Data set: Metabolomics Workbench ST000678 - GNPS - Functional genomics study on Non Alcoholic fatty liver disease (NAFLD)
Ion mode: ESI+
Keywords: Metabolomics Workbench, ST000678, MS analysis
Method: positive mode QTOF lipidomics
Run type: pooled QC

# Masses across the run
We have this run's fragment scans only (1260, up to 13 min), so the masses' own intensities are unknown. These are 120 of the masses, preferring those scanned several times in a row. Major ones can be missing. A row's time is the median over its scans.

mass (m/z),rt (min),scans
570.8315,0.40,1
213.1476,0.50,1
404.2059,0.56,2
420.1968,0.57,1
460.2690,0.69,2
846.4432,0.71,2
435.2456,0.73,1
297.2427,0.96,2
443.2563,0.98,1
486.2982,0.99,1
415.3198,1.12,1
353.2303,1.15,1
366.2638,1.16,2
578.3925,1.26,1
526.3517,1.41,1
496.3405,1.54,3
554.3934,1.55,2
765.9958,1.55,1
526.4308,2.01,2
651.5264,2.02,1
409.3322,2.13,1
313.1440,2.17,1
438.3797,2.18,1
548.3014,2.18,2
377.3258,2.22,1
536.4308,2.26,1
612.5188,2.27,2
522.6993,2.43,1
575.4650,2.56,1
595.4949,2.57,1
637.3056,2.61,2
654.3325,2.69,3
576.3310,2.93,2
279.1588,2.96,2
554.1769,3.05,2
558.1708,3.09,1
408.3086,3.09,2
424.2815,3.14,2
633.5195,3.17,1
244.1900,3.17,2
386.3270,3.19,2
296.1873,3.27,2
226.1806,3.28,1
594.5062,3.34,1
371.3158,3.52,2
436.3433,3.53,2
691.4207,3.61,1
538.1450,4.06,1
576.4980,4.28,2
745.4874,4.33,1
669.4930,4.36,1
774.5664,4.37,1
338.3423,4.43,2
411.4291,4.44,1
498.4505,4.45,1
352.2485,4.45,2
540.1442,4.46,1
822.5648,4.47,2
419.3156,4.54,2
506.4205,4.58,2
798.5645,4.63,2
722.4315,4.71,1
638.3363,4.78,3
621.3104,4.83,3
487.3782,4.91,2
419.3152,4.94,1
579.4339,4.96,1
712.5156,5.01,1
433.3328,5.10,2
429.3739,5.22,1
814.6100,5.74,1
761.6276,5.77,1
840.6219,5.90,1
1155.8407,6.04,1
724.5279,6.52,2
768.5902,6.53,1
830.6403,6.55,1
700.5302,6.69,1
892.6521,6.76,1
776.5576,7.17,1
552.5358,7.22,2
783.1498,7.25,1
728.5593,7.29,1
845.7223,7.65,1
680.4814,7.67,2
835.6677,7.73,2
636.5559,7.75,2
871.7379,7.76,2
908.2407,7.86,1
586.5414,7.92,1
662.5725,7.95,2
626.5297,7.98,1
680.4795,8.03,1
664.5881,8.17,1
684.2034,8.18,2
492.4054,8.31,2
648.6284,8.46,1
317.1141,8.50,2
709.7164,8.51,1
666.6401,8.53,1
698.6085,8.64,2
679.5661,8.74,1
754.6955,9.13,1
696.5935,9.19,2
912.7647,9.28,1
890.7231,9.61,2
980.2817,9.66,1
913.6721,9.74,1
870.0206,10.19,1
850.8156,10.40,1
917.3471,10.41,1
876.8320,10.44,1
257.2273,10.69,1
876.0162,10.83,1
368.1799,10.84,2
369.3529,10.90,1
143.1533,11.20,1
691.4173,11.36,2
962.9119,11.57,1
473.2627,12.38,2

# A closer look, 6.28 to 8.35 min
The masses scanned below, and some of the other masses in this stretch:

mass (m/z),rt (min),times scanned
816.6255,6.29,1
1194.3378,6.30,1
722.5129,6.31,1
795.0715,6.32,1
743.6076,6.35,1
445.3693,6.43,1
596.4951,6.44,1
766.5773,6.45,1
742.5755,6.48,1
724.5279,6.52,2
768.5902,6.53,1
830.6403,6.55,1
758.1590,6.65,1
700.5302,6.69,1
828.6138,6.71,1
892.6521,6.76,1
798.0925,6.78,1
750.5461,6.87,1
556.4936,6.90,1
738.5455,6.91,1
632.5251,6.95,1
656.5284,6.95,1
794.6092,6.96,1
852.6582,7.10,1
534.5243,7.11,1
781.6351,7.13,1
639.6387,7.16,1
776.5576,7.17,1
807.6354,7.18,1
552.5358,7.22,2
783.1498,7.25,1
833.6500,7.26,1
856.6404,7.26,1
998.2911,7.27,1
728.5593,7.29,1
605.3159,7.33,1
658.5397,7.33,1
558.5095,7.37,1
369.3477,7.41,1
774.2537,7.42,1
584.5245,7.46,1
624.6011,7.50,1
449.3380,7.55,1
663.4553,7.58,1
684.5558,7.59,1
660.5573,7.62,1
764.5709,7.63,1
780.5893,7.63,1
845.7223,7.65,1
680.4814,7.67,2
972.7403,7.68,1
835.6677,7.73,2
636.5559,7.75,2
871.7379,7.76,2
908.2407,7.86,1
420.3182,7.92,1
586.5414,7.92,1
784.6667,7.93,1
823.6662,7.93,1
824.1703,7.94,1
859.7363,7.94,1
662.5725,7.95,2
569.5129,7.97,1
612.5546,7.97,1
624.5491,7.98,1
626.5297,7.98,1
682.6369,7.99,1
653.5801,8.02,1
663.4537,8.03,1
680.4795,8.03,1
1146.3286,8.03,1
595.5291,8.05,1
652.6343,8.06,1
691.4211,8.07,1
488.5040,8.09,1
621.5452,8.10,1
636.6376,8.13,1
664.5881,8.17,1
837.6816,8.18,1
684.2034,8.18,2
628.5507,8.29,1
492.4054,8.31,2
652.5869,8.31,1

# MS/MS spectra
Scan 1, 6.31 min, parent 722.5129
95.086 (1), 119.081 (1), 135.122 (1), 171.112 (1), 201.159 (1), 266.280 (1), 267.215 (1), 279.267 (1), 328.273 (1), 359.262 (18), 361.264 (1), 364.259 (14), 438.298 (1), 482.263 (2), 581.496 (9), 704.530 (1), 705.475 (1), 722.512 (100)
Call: Likely formula C41H72NO7P ([M+H]+, ion C41H73NO7P+). Confidence 0.98.
Peak formulas, by exact mass:
  m/z 722.512 C41H73NO7P+ precursor
  m/z 438.298 C21H45NO6P+
  m/z 364.259 C18H39NO4P+
  m/z 359.262 C26H33N+•

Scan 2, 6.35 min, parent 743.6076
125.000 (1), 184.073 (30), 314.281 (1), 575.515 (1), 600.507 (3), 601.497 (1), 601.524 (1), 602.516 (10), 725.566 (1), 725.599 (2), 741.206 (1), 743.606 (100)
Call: Level 3: SM 37:2;O2 | C42H83N2O6P | [M+H]+. Only the total of carbons and double bonds is known.
Peak formulas, by exact mass:
  m/z 743.606 C42H84N2O6P+ precursor
  m/z 725.599 C42H82N2O5P+ loss of H2O
  m/z 184.073 C5H15NO4P+

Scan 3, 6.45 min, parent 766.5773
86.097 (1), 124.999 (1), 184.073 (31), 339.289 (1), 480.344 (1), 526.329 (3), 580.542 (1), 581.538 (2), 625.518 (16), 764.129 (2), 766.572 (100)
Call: ether phosphatidylcholine; PC O-36:5; C44H80NO7P; [M+H]+.
Peak formulas, by exact mass:
  m/z 766.572 C44H81NO7P+ precursor
  m/z 526.329 C28H49NO6P+
  m/z 480.344 C24H51NO6P+
  m/z 339.289 C21H39O3+
  m/z 184.073 C5H15NO4P+
  m/z 124.999 C2H6O4P+

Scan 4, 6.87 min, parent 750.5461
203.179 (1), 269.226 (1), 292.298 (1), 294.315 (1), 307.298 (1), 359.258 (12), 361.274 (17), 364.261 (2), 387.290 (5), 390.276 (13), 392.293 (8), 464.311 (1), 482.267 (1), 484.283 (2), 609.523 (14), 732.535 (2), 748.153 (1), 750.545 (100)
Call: [M+H]+ of PE O-38:6, C43H76NO7P. Confidence 0.98.
Peak formulas, by exact mass:
  m/z 750.545 C43H77NO7P+ precursor
  m/z 732.535 C43H75NO6P+ loss of H2O
  m/z 609.523 C41H69O3+
  m/z 484.283 C25H43NO6P+
  m/z 482.267 C25H41NO6P+
  m/z 390.276 C20H41NO4P+
  m/z 387.290 C25H39O3+
  m/z 364.261 C18H39NO4P+
  m/z 361.274 C23H37O3+
  m/z 359.258 C23H35O3+
  m/z 292.298 C20H38N+
  m/z 203.179 C15H23+

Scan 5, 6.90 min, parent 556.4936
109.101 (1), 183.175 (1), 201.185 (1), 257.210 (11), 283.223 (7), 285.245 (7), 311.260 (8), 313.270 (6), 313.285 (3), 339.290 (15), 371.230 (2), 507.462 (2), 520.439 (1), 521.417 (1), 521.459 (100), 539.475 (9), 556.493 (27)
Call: Likely formula C33H62O5 ([M+NH4]+, ion C33H66NO5+). Confidence 0.99. Class: Glycerolipids.
Peak formulas, by exact mass:
  m/z 556.493 C33H66NO5+ precursor
  m/z 521.459 C33H61O4+ loss of H2O + NH3
  m/z 339.290 C21H39O3+
  m/z 257.210 C15H29O3+

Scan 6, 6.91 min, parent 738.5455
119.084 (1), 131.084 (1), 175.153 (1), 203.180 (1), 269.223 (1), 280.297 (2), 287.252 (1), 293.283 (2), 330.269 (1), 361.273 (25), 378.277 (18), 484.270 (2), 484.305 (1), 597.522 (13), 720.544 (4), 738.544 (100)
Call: Likely formula C42H76NO7P ([M+H]+, ion C42H77NO7P+). Confidence 0.97.
Peak formulas, by exact mass:
  m/z 738.544 C42H77NO7P+ precursor
  m/z 597.522 C40H69O3+
  m/z 361.273 C23H37O3+
  m/z 293.283 C20H37O+
  m/z 203.180 C15H23+

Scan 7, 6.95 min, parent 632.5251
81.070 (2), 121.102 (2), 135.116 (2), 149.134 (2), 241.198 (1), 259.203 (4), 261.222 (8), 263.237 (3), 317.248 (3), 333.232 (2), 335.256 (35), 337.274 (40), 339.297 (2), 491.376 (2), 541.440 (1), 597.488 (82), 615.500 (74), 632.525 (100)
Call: Fragments are those of a diacylglycerol. Mass fits DG 18:2_18:3, C39H66O5, as [M+NH4]+.
Peak formulas, by exact mass:
  m/z 632.525 C39H70NO5+ precursor
  m/z 615.500 C39H67O5+ loss of NH3
  m/z 597.488 C39H65O4+ loss of H2O + NH3
  m/z 337.274 C21H37O3+
  m/z 335.256 C21H35O3+
  m/z 261.222 C18H29O+

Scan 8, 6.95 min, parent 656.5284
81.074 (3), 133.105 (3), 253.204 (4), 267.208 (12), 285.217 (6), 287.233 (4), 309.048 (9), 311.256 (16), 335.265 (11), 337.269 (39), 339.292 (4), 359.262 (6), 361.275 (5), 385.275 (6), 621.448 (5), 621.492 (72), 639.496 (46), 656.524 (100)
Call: The fragments point to diacylglycerol: DG 16:1_22:6, C41H66O5, [M+NH4]+.
Peak formulas, by exact mass:
  m/z 656.524 C41H70NO5+ precursor
  m/z 639.496 C41H67O5+ loss of NH3
  m/z 385.275 C25H37O3+
  m/z 361.275 C23H37O3+

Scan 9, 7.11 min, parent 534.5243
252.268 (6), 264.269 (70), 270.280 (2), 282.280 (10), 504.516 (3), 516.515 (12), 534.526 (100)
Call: The ion is C35H68NO2+. Confidence 1.00. Class: Sphingolipids.
Peak formulas, by exact mass:
  m/z 534.526 C35H68NO2+ precursor
  m/z 516.515 C35H66NO+ loss of H2O
  m/z 504.516 C34H66NO+ loss of CH2O
  m/z 282.280 C18H36NO+
  m/z 264.269 C18H34N+
  m/z 252.268 C17H34N+

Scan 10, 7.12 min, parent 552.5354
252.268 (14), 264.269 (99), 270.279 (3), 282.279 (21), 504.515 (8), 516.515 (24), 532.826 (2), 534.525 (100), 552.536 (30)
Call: [M+H]+ of Cer 18:1;O2/17:0, C35H69NO3 (rule-based lipid annotation). Double-bond positions are not determined.
Peak formulas, by exact mass:
  m/z 552.536 C35H70NO3+ precursor
  m/z 534.525 C35H68NO2+ loss of H2O
  m/z 516.515 C35H66NO+ loss of 2 H2O
  m/z 504.515 C34H66NO+ loss of CH4O2
  m/z 282.279 C18H36NO+
  m/z 264.269 C18H34N+
  m/z 252.268 C17H34N+

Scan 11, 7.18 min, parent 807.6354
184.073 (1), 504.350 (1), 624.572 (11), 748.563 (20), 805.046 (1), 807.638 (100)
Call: [M+Na]+ of SM 40:2;O2, C45H89N2O6P. Confidence 0.99.
Peak formulas, by exact mass:
  m/z 807.638 C45H89N2NaO6P+ precursor
  m/z 748.563 C42H80NNaO6P+ loss of C3H9N
  m/z 624.572 C42H74NO2+

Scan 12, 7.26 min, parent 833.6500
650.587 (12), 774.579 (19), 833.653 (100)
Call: [M+Na]+ of SM 42:3;O2, C47H91N2O6P. Confidence 1.00.
Peak formulas, by exact mass:
  m/z 833.653 C47H91N2NaO6P+ precursor
  m/z 774.579 C44H82NNaO6P+ loss of C3H9N

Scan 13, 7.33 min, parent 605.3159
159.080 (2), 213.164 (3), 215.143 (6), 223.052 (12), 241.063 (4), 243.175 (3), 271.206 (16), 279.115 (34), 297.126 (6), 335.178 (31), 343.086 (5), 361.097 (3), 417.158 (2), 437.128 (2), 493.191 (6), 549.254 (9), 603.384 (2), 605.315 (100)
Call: C33H50O6P2, [M+H]+: Bis (2,4-di-tert-butylphenyl) pentaerythritol diphosphite or an isomer (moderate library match). CC(C)(C)c1ccc(OP2OCC3(CO2)COP(Oc2ccc(C(C)(C)C)cc2C(C)(C)C)OC3)c(C(C)(C)C)c1.
Peak formulas, by exact mass:
  m/z 605.315 C33H51O6P2+ precursor
  m/z 335.178 C19H28O3P+
  m/z 279.115 C15H20O3P+
  m/z 271.206 C19H27O+
  m/z 243.175 C17H23O+
  m/z 223.052 C11H12O3P+
  m/z 215.143 C15H19O+
  m/z 213.164 C16H21+
  m/z 159.080 C11H11O+

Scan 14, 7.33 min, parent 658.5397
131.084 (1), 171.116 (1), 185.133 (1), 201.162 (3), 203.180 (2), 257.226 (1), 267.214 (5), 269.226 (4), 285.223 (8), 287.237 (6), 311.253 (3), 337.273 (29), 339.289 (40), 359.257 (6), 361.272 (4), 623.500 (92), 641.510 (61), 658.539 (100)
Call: [M+NH4]+ of DG 38:6, C41H68O5 (rule-based lipid annotation).
Peak formulas, by exact mass:
  m/z 658.539 C41H72NO5+ precursor
  m/z 641.510 C41H69O5+ loss of NH3
  m/z 623.500 C41H67O4+ loss of H2O + NH3
  m/z 361.272 C23H37O3+
  m/z 359.257 C23H35O3+
  m/z 339.289 C21H39O3+
  m/z 337.273 C21H37O3+
  m/z 287.237 C20H31O+
  m/z 285.223 C20H29O+

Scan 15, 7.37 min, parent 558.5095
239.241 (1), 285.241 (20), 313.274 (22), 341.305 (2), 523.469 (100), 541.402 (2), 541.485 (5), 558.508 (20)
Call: [M+NH4]+ of DG 14:0_16:0, C33H64O5 (rule-based lipid annotation).
Peak formulas, by exact mass:
  m/z 558.508 C33H68NO5+ precursor
  m/z 541.485 C33H65O5+ loss of NH3
  m/z 523.469 C33H63O4+ loss of H2O + NH3
  m/z 313.274 C19H37O3+
  m/z 285.241 C17H33O3+

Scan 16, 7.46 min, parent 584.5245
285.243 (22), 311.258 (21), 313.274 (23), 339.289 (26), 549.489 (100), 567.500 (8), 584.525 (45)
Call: Lipid: DG 32:1 (C35H66O5, [M+NH4]+). Sum composition; the individual chains are not resolved.
Peak formulas, by exact mass:
  m/z 584.525 C35H70NO5+ precursor
  m/z 567.500 C35H67O5+ loss of NH3
  m/z 549.489 C35H65O4+ loss of H2O + NH3
  m/z 339.289 C21H39O3+
  m/z 313.274 C19H37O3+
  m/z 311.258 C19H35O3+
  m/z 285.243 C17H33O3+

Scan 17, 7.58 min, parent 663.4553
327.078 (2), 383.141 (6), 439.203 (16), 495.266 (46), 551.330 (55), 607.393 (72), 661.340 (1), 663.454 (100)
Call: Level 2: Tris(2,4-di-tert-butylphenyl)phosphate | C42H63O4P | [M+H]+ | CC(C)(C)c1ccc(OP(=O)(Oc2ccc(C(C)(C)C)cc2C(C)(C)C)Oc2ccc(C(C)(C)C)cc2C(C)(C)C)c(C(C)(C)C)c1.
Peak formulas, by exact mass:
  m/z 663.454 C42H64O4P+ precursor
  m/z 607.393 C38H56O4P+ loss of C4H8
  m/z 551.330 C34H48O4P+
  m/z 495.266 C30H40O4P+
  m/z 439.203 C26H32O4P+
  m/z 383.141 C22H24O4P+

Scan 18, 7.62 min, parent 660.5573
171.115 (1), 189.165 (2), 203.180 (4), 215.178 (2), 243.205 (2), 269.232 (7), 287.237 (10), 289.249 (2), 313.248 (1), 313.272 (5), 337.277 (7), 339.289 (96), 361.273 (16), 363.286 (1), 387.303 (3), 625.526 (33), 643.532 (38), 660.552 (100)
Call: Likely formula C41H70O5 ([M+NH4]+, ion C41H74NO5+). Confidence 1.00. Class: Glycerolipids.
Peak formulas, by exact mass:
  m/z 660.552 C41H74NO5+ precursor
  m/z 643.532 C41H71O5+ loss of NH3
  m/z 361.273 C23H37O3+
  m/z 339.289 C21H39O3+
  m/z 313.272 C19H37O3+
  m/z 287.237 C20H31O+

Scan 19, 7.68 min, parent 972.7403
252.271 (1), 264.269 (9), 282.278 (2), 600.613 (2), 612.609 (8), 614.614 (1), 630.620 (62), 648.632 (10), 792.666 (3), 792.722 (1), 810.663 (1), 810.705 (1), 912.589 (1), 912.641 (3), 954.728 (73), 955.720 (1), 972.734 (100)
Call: Lipid Hex2Cer 18:1;O2/24:1 (C54H101NO13, [M+H]+), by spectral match. Belongs to dihexosylceramide.
Peak formulas, by exact mass:
  m/z 972.734 C54H102NO13+ precursor
  m/z 954.728 C54H100NO12+ loss of H2O
  m/z 630.620 C42H80NO2+
  m/z 612.609 C42H78NO+
  m/z 282.278 C18H36NO+
  m/z 264.269 C18H34N+

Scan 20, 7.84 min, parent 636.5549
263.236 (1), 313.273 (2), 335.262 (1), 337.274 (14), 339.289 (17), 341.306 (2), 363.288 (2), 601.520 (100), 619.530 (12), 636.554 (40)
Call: Likely formula C39H70O5 ([M+NH4]+, ion C39H74NO5+). Confidence 0.99. Class: Glycerolipids.
Peak formulas, by exact mass:
  m/z 636.554 C39H74NO5+ precursor
  m/z 619.530 C39H71O5+ loss of NH3
  m/z 601.520 C39H69O4+ loss of H2O + NH3
  m/z 339.289 C21H39O3+
  m/z 337.274 C21H37O3+

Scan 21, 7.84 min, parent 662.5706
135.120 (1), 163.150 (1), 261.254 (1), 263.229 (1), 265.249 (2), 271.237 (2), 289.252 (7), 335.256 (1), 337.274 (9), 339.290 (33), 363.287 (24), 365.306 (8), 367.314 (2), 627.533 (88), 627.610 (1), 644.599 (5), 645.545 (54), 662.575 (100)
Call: diacylglycerol; DG 18:1_20:3; C41H72O5; [M+NH4]+.
Peak formulas, by exact mass:
  m/z 662.575 C41H76NO5+ precursor
  m/z 645.545 C41H73O5+ loss of NH3
  m/z 627.533 C41H71O4+ loss of H2O + NH3
  m/z 365.306 C23H41O3+
  m/z 363.287 C23H39O3+
  m/z 339.290 C21H39O3+
  m/z 337.274 C21H37O3+
  m/z 289.252 C20H33O+

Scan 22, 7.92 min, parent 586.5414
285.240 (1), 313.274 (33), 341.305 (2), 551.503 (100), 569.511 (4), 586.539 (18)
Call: Level 3: DG 16:0_16:0 | C35H68O5 | [M+NH4]+.
Peak formulas, by exact mass:
  m/z 586.539 C35H72NO5+ precursor
  m/z 569.511 C35H69O5+ loss of NH3
  m/z 551.503 C35H67O4+ loss of H2O + NH3
  m/z 313.274 C19H37O3+

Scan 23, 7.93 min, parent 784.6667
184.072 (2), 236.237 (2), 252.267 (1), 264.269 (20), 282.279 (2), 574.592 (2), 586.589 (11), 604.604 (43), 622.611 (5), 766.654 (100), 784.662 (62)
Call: Likely formula C46H89NO8 ([M+H]+, ion C46H90NO8+). Confidence 1.00. Class: Sphingolipids.
Peak formulas, by exact mass:
  m/z 784.662 C46H90NO8+ precursor
  m/z 766.654 C46H88NO7+ loss of H2O
  m/z 622.611 C40H80NO3+
  m/z 604.604 C40H78NO2+
  m/z 586.589 C40H76NO+
  m/z 264.269 C18H34N+

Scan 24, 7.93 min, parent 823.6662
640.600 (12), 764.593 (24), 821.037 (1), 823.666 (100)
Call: Likely formula C46H93N2O6P ([M+Na]+, ion C46H93N2NaO6P+). Confidence 0.99. Class: Sphingolipids.
Peak formulas, by exact mass:
  m/z 823.666 C46H93N2NaO6P+ precursor
  m/z 764.593 C43H84NNaO6P+ loss of C3H9N

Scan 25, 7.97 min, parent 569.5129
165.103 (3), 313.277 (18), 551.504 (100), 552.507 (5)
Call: Elutes with scan 22, and the two masses fit one molecule, C35H68O5, as [M+NH4]+ there and [M+H]+ here. That would make the ion C35H69O5+.
Peak formulas, by exact mass:
  m/z 551.504 C35H67O4+ loss of H2O

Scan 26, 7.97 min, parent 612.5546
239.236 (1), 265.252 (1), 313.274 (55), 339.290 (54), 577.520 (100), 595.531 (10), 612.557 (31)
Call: [M+NH4]+ of DG 16:0_18:1, C37H70O5 (rule-based lipid annotation).
Peak formulas, by exact mass:
  m/z 612.557 C37H74NO5+ precursor
  m/z 595.531 C37H71O5+ loss of NH3
  m/z 577.520 C37H69O4+ loss of H2O + NH3
  m/z 339.290 C21H39O3+
  m/z 313.274 C19H37O3+

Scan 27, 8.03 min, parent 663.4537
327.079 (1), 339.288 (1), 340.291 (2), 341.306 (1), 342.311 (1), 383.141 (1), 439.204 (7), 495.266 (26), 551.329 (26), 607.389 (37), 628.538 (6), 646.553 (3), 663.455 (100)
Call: C42H63O4P, seen as [M+H]+. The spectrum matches Tris(2,4-di-tert-butylphenyl)phosphate, c1cc(C(C)(C)C)cc(C(C)(C)C)c1OP(=O)(Oc1ccc(C(C)(C)C)cc1C(C)(C)C)Oc1ccc(C(C)(C)C)cc1C(C)(C)C (MSI level 2).
Peak formulas, by exact mass:
  m/z 663.455 C42H64O4P+ precursor
  m/z 607.389 C38H56O4P+ loss of C4H8
  m/z 551.329 C34H48O4P+
  m/z 495.266 C30H40O4P+
  m/z 439.204 C26H32O4P+
  m/z 383.141 C22H24O4P+

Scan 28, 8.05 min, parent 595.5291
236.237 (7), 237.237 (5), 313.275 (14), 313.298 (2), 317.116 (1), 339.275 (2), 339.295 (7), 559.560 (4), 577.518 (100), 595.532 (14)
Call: Appears at about the same time as scan 26, and the two masses fit one molecule, C37H70O5, as [M+NH4]+ there and [M+H]+ here. The ion is then C37H71O5+.
Peak formulas, by exact mass:
  m/z 595.532 C37H71O5+ precursor
  m/z 577.518 C37H69O4+ loss of H2O
  m/z 313.275 C19H37O3+

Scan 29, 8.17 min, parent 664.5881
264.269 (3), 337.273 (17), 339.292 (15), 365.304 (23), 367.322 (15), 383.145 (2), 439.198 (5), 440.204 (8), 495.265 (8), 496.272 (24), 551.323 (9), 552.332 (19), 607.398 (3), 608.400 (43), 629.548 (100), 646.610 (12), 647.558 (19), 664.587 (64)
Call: Likely formula C41H74O5 ([M+NH4]+, ion C41H78NO5+). Confidence 0.99. Class: Glycerolipids.
Peak formulas, by exact mass:
  m/z 664.587 C41H78NO5+ precursor
  m/z 647.558 C41H75O5+ loss of NH3
  m/z 629.548 C41H73O4+ loss of H2O + NH3
  m/z 367.322 C23H43O3+
  m/z 365.304 C23H41O3+
  m/z 339.292 C24H37N+•
  m/z 337.273 C21H37O3+

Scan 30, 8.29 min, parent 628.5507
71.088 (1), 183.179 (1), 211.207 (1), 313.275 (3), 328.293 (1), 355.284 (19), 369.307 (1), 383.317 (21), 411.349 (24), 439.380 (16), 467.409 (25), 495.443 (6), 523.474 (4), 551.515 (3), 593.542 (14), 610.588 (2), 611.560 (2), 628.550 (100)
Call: The ion is C37H74NO6+. Confidence 1.00. Class: Glycerolipids.
Peak formulas, by exact mass:
  m/z 628.550 C37H74NO6+ precursor
  m/z 467.409 C29H55O4+
  m/z 439.380 C27H51O4+
  m/z 383.317 C23H43O4+
  m/z 355.284 C21H39O4+
  m/z 313.275 C19H37O3+

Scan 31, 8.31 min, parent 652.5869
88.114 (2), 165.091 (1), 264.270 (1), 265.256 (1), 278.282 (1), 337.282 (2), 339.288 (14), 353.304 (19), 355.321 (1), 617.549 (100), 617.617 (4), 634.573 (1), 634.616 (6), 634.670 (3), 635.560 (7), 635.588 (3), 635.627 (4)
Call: Likely formula C40H74O5 ([M+NH4]+, ion C40H78NO5+). Confidence 0.97. Class: Glycerolipids.
Peak formulas, by exact mass:
  m/z 635.560 C40H75O5+ loss of NH3
  m/z 617.549 C40H73O4+ loss of H2O + NH3
  m/z 353.304 C22H41O3+
  m/z 339.288 C21H39O3+

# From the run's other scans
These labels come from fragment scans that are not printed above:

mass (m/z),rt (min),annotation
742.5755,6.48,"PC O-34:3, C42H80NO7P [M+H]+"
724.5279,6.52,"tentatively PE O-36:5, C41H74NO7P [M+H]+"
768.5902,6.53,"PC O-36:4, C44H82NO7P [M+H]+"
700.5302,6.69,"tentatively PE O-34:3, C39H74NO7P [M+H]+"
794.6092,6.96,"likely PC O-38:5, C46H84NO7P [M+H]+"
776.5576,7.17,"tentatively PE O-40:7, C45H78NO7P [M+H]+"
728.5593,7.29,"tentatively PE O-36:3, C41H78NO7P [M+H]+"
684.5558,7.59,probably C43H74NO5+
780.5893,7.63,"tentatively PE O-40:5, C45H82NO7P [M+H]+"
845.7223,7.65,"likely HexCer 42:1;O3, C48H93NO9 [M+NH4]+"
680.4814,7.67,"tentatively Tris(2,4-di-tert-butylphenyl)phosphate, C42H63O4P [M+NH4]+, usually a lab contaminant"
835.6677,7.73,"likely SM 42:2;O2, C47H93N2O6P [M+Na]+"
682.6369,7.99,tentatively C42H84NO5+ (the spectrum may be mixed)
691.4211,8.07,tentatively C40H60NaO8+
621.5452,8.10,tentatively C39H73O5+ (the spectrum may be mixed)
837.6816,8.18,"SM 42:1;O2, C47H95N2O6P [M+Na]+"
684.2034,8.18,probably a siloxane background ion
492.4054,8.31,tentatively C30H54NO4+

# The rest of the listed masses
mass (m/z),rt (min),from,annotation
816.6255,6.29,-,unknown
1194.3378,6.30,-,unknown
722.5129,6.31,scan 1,probably C41H72NO7P [M+H]+
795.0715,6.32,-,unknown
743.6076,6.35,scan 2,"SM 37:2;O2, C42H83N2O6P [M+H]+"
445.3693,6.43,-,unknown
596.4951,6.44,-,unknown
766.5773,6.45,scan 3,"PC O-36:5, C44H80NO7P [M+H]+"
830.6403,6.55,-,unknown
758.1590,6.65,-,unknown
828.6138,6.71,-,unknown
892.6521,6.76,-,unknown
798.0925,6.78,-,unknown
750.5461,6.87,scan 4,"PE O-38:6, C43H76NO7P [M+H]+"
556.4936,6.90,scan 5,probably C33H62O5 [M+NH4]+
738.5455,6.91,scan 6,probably C42H76NO7P [M+H]+
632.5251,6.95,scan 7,"DG 18:2_18:3, C39H66O5 [M+NH4]+"
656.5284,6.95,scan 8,"DG 16:1_22:6, C41H66O5 [M+NH4]+"
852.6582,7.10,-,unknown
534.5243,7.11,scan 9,C35H68NO2+
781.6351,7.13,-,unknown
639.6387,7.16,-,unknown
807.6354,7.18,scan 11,"SM 40:2;O2, C45H89N2O6P [M+Na]+"
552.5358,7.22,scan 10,"Cer 18:1;O2/17:0, C35H69NO3 [M+H]+"
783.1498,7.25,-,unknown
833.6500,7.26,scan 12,"SM 42:3;O2, C47H91N2O6P [M+Na]+"
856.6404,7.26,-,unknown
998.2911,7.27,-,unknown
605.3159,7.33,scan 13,"tentatively Bis (2,4-di-tert-butylphenyl) pentaerythritol diphosphite or an isomer, C33H50O6P2 [M+H]+, usually a lab contaminant"
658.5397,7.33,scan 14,"DG 38:6, C41H68O5 [M+NH4]+"
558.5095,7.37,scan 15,"DG 14:0_16:0, C33H64O5 [M+NH4]+"
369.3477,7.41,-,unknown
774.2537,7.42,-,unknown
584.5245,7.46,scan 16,"DG 32:1, C35H66O5 [M+NH4]+"
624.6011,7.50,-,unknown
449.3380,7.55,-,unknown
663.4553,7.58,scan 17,"putatively Tris(2,4-di-tert-butylphenyl)phosphate, C42H63O4P [M+H]+, usually a lab contaminant"
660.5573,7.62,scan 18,probably C41H70O5 [M+NH4]+
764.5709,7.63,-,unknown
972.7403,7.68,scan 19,"putatively Hex2Cer 18:1;O2/24:1, C54H101NO13 [M+H]+"
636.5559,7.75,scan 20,probably C39H70O5 [M+NH4]+
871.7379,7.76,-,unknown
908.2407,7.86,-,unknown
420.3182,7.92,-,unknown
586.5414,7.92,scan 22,"DG 16:0_16:0, C35H68O5 [M+NH4]+"
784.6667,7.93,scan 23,probably C46H89NO8 [M+H]+
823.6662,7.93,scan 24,probably C46H93N2O6P [M+Na]+
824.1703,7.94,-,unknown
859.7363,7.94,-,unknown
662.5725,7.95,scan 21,"DG 18:1_20:3, C41H72O5 [M+NH4]+"
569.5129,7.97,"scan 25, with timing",probably [M+H]+ of the molecule that gives 586.5414 (DG 16:0_16:0)
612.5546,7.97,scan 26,"DG 16:0_18:1, C37H70O5 [M+NH4]+"
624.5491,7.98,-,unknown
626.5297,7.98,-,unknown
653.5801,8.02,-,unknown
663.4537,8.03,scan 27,"putatively Tris(2,4-di-tert-butylphenyl)phosphate, C42H63O4P [M+H]+, usually a lab contaminant"
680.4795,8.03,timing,"probably [M+NH4]+ of the molecule that gives 663.4537 (putatively Tris(2,4-di-tert-butylphenyl)phosphate), usually a lab contaminant"
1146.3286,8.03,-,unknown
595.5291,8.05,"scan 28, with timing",probably [M+H]+ of the molecule that gives 612.5546 (DG 16:0_18:1)
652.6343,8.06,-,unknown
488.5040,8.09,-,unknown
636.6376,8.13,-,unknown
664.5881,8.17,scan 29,probably C41H74O5 [M+NH4]+
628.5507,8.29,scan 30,C37H74NO6+
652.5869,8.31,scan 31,probably C40H74O5 [M+NH4]+

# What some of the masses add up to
- At 7.92 min, 2 masses probably come from one molecule, DG 16:0_16:0 (C35H68O5): 586.5414 [M+NH4]+ and 569.5129 [M+H]+.
- At 7.97 min, 2 masses probably come from one molecule, DG 16:0_18:1 (C37H70O5): 612.5546 [M+NH4]+ and 595.5291 [M+H]+.
- At 8.03 min, 2 masses probably come from one molecule, putatively Tris(2,4-di-tert-butylphenyl)phosphate (C42H63O4P), usually a lab contaminant: 663.4537 [M+H]+ and 680.4795 [M+NH4]+.